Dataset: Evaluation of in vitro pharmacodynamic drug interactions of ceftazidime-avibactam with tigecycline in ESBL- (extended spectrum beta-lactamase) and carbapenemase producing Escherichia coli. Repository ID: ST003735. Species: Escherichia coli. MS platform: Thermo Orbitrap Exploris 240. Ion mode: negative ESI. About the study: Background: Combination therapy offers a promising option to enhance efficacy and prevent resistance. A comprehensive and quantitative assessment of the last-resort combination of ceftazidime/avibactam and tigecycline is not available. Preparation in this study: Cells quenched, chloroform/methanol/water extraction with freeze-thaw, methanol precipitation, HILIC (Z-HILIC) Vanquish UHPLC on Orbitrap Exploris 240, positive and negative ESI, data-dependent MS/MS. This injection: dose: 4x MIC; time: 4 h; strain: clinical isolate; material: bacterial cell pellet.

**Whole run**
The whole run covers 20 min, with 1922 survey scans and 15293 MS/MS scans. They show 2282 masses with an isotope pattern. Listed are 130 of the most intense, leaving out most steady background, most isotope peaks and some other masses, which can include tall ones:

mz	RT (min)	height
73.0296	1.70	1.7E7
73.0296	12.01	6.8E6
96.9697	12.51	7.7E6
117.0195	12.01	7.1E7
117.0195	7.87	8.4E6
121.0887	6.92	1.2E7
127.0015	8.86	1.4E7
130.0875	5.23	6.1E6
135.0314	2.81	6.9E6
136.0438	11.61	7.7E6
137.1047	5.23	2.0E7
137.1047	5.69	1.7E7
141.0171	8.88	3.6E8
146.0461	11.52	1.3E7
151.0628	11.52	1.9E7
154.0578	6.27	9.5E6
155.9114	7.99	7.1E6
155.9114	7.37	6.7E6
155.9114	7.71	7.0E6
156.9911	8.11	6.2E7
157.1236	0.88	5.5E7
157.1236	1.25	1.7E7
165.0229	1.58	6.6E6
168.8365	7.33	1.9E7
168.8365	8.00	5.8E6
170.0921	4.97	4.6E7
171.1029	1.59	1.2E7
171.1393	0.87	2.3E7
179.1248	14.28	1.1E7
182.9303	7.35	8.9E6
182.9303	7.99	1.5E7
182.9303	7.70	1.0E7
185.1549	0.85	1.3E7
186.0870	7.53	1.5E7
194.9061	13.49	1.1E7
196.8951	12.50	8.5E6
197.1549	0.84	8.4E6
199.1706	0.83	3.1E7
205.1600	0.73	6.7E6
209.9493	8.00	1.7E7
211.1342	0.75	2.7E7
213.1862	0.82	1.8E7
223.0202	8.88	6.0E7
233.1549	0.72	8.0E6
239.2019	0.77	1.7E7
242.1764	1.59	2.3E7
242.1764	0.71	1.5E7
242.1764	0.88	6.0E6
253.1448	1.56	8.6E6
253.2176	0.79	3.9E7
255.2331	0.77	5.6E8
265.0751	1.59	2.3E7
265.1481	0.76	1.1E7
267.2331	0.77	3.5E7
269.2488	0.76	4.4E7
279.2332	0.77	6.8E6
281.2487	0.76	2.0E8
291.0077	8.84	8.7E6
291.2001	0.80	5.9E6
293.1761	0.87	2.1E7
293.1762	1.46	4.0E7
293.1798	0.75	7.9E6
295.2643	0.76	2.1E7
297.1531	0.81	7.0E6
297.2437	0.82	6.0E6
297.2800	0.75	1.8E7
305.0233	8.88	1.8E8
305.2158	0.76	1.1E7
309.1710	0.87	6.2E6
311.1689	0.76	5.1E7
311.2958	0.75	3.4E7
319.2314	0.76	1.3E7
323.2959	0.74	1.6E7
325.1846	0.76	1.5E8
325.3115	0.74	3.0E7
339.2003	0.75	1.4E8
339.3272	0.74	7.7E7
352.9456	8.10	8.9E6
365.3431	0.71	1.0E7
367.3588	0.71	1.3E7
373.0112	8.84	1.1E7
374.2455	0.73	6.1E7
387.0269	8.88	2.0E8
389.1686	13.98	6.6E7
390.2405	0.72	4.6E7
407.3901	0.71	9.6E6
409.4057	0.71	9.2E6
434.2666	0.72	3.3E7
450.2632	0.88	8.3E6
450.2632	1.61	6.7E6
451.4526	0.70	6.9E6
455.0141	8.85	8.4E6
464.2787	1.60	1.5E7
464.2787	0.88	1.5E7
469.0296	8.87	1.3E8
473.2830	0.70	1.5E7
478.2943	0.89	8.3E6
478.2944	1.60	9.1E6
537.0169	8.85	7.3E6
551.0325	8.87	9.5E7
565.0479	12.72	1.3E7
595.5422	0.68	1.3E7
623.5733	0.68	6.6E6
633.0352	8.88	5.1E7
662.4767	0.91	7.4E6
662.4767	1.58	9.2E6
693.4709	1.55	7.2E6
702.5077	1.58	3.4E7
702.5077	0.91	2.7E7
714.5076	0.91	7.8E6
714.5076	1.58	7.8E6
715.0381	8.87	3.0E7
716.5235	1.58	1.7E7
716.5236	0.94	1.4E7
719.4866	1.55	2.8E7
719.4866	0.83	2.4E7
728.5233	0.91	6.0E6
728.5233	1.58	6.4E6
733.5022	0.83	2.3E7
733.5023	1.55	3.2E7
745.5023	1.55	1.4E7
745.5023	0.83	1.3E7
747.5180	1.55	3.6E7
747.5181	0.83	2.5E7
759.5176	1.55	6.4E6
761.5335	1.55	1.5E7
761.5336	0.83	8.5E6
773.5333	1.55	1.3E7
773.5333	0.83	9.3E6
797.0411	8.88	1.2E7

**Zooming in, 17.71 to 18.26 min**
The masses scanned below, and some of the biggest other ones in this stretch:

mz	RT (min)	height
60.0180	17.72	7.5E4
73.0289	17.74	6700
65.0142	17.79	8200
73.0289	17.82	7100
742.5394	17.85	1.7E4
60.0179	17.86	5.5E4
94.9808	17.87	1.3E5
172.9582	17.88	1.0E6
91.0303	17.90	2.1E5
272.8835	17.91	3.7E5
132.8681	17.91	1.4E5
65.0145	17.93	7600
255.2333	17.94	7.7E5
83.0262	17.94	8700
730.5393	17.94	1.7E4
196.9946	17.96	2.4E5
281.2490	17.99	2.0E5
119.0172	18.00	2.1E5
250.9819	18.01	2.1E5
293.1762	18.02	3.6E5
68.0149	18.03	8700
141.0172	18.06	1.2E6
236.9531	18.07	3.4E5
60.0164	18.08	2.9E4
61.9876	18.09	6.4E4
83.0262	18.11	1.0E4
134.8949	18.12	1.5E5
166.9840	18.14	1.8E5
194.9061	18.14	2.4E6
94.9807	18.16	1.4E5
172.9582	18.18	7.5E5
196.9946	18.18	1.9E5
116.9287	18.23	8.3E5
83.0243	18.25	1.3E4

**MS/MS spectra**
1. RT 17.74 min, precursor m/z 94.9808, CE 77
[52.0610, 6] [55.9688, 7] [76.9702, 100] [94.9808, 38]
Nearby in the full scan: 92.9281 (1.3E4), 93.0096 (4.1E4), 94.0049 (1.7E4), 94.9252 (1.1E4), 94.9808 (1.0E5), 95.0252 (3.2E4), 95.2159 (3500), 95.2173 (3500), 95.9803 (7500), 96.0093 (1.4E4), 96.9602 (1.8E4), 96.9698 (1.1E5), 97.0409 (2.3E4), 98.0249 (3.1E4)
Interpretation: Ion formula CH3O3S-; adduct and structure open.
Structure candidates for CH4O3S [M-H]-, most likely first:
- C=S(=O)(O)O (0.08)
- Methanesulfonic acid, CS(=O)(=O)O (0.06)
- hydroxymethanesulfinic acid, O=S(O)CO (0.03)
- other (0.83)
Fragment ions:
- m/z 76.9702 CHO2S-
- m/z 94.9808 CH3O3S- (precursor)

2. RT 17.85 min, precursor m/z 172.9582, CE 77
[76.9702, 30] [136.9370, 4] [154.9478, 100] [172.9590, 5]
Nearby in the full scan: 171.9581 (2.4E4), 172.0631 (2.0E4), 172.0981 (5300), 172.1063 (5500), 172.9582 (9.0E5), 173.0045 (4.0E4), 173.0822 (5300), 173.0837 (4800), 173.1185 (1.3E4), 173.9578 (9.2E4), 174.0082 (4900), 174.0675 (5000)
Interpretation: Tentative composition C2H5O5S2-. A better scan would help confirm this.
Fragment ions:
- m/z 76.9702 CHO2S-
- m/z 136.9370 C2HO3S2-
- m/z 154.9478 C2H3O4S2-
- m/z 172.9590 C2H5O5S2- (precursor)

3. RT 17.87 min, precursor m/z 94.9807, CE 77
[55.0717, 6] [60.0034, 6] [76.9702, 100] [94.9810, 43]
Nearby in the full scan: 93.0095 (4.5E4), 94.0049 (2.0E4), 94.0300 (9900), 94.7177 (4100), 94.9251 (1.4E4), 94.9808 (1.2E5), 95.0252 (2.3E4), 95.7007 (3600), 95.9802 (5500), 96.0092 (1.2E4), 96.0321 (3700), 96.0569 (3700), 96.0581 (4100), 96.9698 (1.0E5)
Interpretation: Ion formula CH3O3S-; adduct and structure open.
Structure candidates for CH4O3S [M-H]-, most likely first:
- C=S(=O)(O)O (0.08)
- Methanesulfonic acid, CS(=O)(=O)O (0.06)
- other (0.86)
Fragment ions:
- m/z 76.9702 CHO2S-
- m/z 94.9810 CH3O3S- (precursor)

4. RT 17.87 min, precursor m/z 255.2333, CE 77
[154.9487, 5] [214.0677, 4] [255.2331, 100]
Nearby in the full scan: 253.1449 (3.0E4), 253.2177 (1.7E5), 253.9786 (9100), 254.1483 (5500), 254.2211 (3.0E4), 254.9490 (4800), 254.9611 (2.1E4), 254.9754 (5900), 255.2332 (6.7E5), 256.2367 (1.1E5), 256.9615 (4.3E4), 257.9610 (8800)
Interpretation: Ion formula C16H31O2-; adduct and structure open. A better scan would help confirm this.

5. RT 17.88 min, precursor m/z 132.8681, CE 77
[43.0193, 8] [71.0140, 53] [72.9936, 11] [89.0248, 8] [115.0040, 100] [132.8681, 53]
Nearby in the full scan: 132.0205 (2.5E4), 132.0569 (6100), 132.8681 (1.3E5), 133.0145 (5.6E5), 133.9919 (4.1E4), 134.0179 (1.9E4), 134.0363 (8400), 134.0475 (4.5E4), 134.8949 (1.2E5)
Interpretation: Unassigned. The spectrum may be mixed.

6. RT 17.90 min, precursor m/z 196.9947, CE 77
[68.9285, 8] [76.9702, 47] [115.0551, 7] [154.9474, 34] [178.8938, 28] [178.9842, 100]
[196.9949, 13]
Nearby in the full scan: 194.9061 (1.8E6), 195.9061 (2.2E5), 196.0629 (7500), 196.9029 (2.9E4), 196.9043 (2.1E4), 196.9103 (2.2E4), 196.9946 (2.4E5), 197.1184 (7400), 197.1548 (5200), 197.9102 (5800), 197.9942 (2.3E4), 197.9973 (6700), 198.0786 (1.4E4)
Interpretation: Reads as inorganic or metal-containing ion.

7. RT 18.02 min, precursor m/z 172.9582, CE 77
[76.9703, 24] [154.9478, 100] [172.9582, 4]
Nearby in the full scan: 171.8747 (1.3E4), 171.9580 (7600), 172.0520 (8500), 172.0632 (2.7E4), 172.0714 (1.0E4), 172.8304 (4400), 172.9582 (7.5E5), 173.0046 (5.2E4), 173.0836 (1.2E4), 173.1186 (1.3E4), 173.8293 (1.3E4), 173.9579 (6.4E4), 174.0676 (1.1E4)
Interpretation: Tentative composition C2H5O5S2-. A better scan would help confirm this.
Fragment ions:
- m/z 76.9703 CHO2S-
- m/z 154.9478 C2H3O4S2-
- m/z 172.9582 C2H5O5S2- (precursor)

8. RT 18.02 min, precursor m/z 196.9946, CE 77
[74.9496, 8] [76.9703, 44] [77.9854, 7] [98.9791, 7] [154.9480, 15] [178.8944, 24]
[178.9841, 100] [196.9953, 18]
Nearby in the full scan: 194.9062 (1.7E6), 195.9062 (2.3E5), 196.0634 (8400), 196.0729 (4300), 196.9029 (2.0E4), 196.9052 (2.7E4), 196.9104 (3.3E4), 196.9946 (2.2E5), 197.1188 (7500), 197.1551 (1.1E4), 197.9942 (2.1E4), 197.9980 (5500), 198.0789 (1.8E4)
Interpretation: Reads as inorganic or metal-containing ion.

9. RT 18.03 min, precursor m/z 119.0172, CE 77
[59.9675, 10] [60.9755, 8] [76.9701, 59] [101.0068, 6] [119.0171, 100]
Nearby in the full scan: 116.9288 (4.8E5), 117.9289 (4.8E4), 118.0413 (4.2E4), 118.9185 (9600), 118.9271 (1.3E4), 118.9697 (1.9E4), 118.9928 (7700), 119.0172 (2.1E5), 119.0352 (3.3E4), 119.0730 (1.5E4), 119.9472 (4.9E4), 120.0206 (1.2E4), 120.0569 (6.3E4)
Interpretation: Tentative composition C4H7O2S-. Likely class: Sulfonyls.
Fragment ions:
- m/z 60.9755 CHOS-
- m/z 76.9701 CHO2S-
- m/z 101.0068 C4H5OS-
- m/z 119.0171 C4H7O2S- (precursor)

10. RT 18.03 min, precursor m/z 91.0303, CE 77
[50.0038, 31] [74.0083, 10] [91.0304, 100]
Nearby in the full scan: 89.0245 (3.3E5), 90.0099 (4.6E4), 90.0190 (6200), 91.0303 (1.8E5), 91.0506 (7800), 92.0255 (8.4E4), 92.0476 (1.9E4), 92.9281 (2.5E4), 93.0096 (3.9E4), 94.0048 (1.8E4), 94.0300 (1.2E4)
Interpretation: Ion C5H3N2-, likely [M-H]- of C5H4N2; structure open. A better scan would help confirm this.
Structure candidates for C5H4N2 [M-H]-, most likely first:
- Pyrrole-2-carbonitrile, N#Cc1ccc[nH]1 (0.33)
- 1H-pyrrole-3-carbonitrile, N#Cc1cc[nH]c1 (0.05)
- other (0.62)
Fragment ions:
- m/z 50.0038 C3N-
- m/z 91.0304 C5H3N2- (precursor)

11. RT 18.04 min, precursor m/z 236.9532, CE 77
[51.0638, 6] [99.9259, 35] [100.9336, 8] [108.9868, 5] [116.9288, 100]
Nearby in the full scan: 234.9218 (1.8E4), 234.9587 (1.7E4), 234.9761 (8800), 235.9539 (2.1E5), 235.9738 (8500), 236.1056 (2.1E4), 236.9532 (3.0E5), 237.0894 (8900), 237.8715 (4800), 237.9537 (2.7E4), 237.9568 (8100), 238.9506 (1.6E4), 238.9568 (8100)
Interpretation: Reads as inorganic or metal-containing ion. A better scan would help confirm this.

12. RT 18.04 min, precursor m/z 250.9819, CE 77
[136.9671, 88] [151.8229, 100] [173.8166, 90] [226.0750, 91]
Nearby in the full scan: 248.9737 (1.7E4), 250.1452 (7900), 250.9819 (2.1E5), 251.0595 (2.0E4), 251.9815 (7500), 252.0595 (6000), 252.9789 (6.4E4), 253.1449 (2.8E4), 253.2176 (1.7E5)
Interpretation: Reads as inorganic or metal-containing ion.

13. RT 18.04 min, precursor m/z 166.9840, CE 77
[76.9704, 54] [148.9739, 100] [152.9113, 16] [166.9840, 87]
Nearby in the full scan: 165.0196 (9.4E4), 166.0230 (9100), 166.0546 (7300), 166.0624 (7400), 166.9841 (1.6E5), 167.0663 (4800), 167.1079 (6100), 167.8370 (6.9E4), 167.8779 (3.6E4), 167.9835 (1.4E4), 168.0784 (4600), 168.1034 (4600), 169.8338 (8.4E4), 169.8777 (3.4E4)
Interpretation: Tentative composition C4H7O3S2-. A better scan would help confirm this.
Fragment ions:
- m/z 76.9704 CHO2S-
- m/z 148.9739 C4H5O2S2-
- m/z 166.9840 C4H7O3S2- (precursor)

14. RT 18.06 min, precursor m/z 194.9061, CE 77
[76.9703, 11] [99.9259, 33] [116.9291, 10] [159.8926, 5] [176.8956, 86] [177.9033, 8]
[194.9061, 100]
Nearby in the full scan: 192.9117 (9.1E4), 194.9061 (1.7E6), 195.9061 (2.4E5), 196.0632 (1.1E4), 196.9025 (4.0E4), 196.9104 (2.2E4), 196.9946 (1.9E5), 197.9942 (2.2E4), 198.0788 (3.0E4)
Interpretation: Reads as inorganic or metal-containing ion.

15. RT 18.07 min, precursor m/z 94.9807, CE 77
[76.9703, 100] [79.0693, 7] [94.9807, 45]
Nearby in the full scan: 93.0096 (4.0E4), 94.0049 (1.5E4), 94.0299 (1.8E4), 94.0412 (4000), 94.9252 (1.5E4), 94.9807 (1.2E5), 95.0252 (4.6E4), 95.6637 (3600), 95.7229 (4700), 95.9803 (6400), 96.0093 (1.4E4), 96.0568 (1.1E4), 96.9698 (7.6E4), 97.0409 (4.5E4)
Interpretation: Ion formula CH3O3S-; adduct and structure open. A better scan would help confirm this.
Structure candidates for CH4O3S [M-H]-, most likely first:
- Methanesulfonic acid, CS(=O)(=O)O (0.26)
- C=S(=O)(O)O (0.04)
- hydroperoxysulfanylmethanol, OCSOO (0.04)
- other (0.66)
Fragment ions:
- m/z 76.9703 CHO2S-
- m/z 94.9807 CH3O3S- (precursor)

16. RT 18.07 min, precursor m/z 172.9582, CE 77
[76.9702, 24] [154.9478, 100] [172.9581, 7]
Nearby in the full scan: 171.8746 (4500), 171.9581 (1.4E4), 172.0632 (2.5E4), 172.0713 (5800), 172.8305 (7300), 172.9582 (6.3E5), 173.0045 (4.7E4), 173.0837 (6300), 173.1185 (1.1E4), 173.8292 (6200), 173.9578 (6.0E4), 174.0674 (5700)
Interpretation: Tentative composition C2H5O5S2-. A better scan would help confirm this.
Fragment ions:
- m/z 76.9702 CHO2S-
- m/z 154.9478 C2H3O4S2-
- m/z 172.9581 C2H5O5S2- (precursor)

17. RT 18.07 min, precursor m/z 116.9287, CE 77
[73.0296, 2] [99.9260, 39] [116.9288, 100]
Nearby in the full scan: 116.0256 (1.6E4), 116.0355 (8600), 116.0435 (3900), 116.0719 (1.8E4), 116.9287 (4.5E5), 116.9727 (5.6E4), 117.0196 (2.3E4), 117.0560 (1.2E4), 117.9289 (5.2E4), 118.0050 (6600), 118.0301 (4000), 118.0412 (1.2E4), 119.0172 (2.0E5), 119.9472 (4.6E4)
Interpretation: Reads as inorganic or metal-containing ion.

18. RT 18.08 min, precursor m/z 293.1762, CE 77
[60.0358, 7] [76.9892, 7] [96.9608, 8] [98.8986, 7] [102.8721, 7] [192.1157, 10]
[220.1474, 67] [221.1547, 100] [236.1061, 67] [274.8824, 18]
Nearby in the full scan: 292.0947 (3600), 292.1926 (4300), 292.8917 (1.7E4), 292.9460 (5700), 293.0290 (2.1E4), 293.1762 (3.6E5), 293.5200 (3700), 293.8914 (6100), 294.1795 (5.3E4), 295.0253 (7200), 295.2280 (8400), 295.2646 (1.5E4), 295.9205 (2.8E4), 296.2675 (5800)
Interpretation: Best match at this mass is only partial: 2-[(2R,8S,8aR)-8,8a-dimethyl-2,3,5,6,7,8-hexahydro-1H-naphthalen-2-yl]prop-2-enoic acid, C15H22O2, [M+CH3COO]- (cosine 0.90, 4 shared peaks). Ranked ion formulas (unconfirmed): C17H25O4-, score 0.88.

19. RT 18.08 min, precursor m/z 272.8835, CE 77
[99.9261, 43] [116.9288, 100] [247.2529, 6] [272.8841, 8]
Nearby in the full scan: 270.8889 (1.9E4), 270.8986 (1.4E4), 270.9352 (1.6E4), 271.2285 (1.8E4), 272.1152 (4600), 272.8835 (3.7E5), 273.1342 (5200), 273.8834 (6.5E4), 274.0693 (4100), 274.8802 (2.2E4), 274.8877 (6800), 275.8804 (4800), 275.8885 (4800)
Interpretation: Reads as inorganic or metal-containing ion. A better scan would help confirm this.

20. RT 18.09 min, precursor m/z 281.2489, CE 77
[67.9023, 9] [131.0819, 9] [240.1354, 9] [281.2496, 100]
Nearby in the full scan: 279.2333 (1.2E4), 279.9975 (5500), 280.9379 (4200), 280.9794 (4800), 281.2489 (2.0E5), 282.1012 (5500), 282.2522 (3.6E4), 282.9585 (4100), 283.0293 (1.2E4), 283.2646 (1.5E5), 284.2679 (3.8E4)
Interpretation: Ion formula C18H33O2-; adduct and structure open.

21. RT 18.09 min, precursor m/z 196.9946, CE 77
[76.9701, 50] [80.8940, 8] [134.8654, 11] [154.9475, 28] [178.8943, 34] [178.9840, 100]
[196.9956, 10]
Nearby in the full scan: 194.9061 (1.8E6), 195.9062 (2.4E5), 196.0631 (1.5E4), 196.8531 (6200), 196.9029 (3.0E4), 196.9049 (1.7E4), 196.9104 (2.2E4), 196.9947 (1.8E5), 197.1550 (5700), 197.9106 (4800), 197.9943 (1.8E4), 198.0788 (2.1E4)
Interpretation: Reads as inorganic or metal-containing ion.

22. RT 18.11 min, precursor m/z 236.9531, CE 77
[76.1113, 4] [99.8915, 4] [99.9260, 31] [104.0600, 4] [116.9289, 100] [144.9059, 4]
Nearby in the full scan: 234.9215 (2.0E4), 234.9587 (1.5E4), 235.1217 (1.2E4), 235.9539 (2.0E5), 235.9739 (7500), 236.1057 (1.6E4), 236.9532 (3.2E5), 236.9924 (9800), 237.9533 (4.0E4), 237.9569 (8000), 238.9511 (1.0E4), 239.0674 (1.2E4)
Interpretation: Reads as metal adduct ion.

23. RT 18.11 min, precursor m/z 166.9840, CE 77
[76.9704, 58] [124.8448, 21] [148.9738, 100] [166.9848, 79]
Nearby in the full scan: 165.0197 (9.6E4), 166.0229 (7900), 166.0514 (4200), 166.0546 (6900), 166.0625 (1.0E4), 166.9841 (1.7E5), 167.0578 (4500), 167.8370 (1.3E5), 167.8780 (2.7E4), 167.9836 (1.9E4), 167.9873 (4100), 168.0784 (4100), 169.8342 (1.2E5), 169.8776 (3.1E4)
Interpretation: Tentative composition C4H7O3S2-. A better scan would help confirm this.
Fragment ions:
- m/z 76.9704 CHO2S-
- m/z 148.9738 C4H5O2S2-
- m/z 166.9848 C4H7O3S2- (precursor)

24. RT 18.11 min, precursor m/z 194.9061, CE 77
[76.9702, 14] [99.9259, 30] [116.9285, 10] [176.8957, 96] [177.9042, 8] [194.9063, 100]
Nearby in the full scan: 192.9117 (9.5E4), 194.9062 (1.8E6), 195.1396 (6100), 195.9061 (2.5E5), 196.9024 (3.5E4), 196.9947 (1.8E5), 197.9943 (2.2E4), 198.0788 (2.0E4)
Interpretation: Reads as inorganic or metal-containing ion.

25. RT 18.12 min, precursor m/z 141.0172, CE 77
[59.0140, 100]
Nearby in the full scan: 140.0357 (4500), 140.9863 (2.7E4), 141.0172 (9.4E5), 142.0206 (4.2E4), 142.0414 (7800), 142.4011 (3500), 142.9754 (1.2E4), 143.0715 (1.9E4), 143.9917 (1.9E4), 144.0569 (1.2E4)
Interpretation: Tentative composition C4H6NaO4-. This ion alone may not settle the call.
Fragment ions:
- m/z 59.0140 C2H3O2-

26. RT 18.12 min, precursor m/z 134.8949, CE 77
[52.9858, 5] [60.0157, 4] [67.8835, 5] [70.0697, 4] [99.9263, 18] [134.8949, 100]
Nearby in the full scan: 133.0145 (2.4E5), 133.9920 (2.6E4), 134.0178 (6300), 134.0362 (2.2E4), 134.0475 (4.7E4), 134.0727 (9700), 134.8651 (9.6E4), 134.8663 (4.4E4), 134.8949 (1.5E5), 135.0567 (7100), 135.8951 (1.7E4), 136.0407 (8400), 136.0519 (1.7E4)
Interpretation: Reads as inorganic or metal-containing ion. The spectrum may be mixed.

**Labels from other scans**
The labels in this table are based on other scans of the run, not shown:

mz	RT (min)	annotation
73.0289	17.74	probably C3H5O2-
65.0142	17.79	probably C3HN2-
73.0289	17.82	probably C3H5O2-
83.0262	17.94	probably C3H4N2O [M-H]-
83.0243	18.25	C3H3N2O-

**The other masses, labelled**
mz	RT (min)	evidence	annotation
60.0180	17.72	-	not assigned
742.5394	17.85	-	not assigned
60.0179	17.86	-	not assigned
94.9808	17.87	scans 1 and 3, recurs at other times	CH3O3S- (perhaps background, or a peak's tail)
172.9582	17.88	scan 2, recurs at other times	tentatively C2H5O5S2- (perhaps background, or a peak's tail)
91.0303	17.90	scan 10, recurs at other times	probably C5H4N2 [M-H]- (perhaps background, or a peak's tail)
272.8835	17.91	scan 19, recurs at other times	probably an inorganic or metal-containing ion (perhaps background, or a peak's tail)
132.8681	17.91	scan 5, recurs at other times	not assigned (perhaps background, or a peak's tail)
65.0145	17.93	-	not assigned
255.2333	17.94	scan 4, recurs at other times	probably C16H31O2- (perhaps background, or a peak's tail)
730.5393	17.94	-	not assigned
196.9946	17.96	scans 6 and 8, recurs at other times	probably an inorganic or metal-containing ion (perhaps background, or a peak's tail)
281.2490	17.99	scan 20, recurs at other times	probably C18H33O2- (perhaps background, or a peak's tail)
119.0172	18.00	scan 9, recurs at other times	tentatively C4H7O2S- (perhaps background, or a peak's tail)
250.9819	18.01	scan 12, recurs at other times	probably an inorganic or metal-containing ion (perhaps background, or a peak's tail)
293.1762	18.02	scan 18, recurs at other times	not assigned (perhaps background, or a peak's tail)
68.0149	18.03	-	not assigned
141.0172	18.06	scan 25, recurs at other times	tentatively C4H6NaO4- (perhaps background, or a peak's tail)
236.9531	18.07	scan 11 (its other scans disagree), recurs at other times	probably an inorganic or metal-containing ion (perhaps background, or a peak's tail)
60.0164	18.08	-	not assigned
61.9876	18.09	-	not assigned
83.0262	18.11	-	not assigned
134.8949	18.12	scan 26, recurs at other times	probably an inorganic or metal-containing ion (perhaps background, or a peak's tail)
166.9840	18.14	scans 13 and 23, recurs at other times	tentatively C4H7O3S2- (perhaps background, or a peak's tail)
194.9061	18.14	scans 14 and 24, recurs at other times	probably an inorganic or metal-containing ion (perhaps background, or a peak's tail)
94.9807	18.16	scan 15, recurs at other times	probably CH3O3S- (perhaps background, or a peak's tail)
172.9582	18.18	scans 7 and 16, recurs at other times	tentatively C2H5O5S2- (perhaps background, or a peak's tail)
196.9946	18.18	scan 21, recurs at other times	probably an inorganic or metal-containing ion (perhaps background, or a peak's tail)
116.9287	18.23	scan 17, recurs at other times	probably an inorganic or metal-containing ion (perhaps background, or a peak's tail)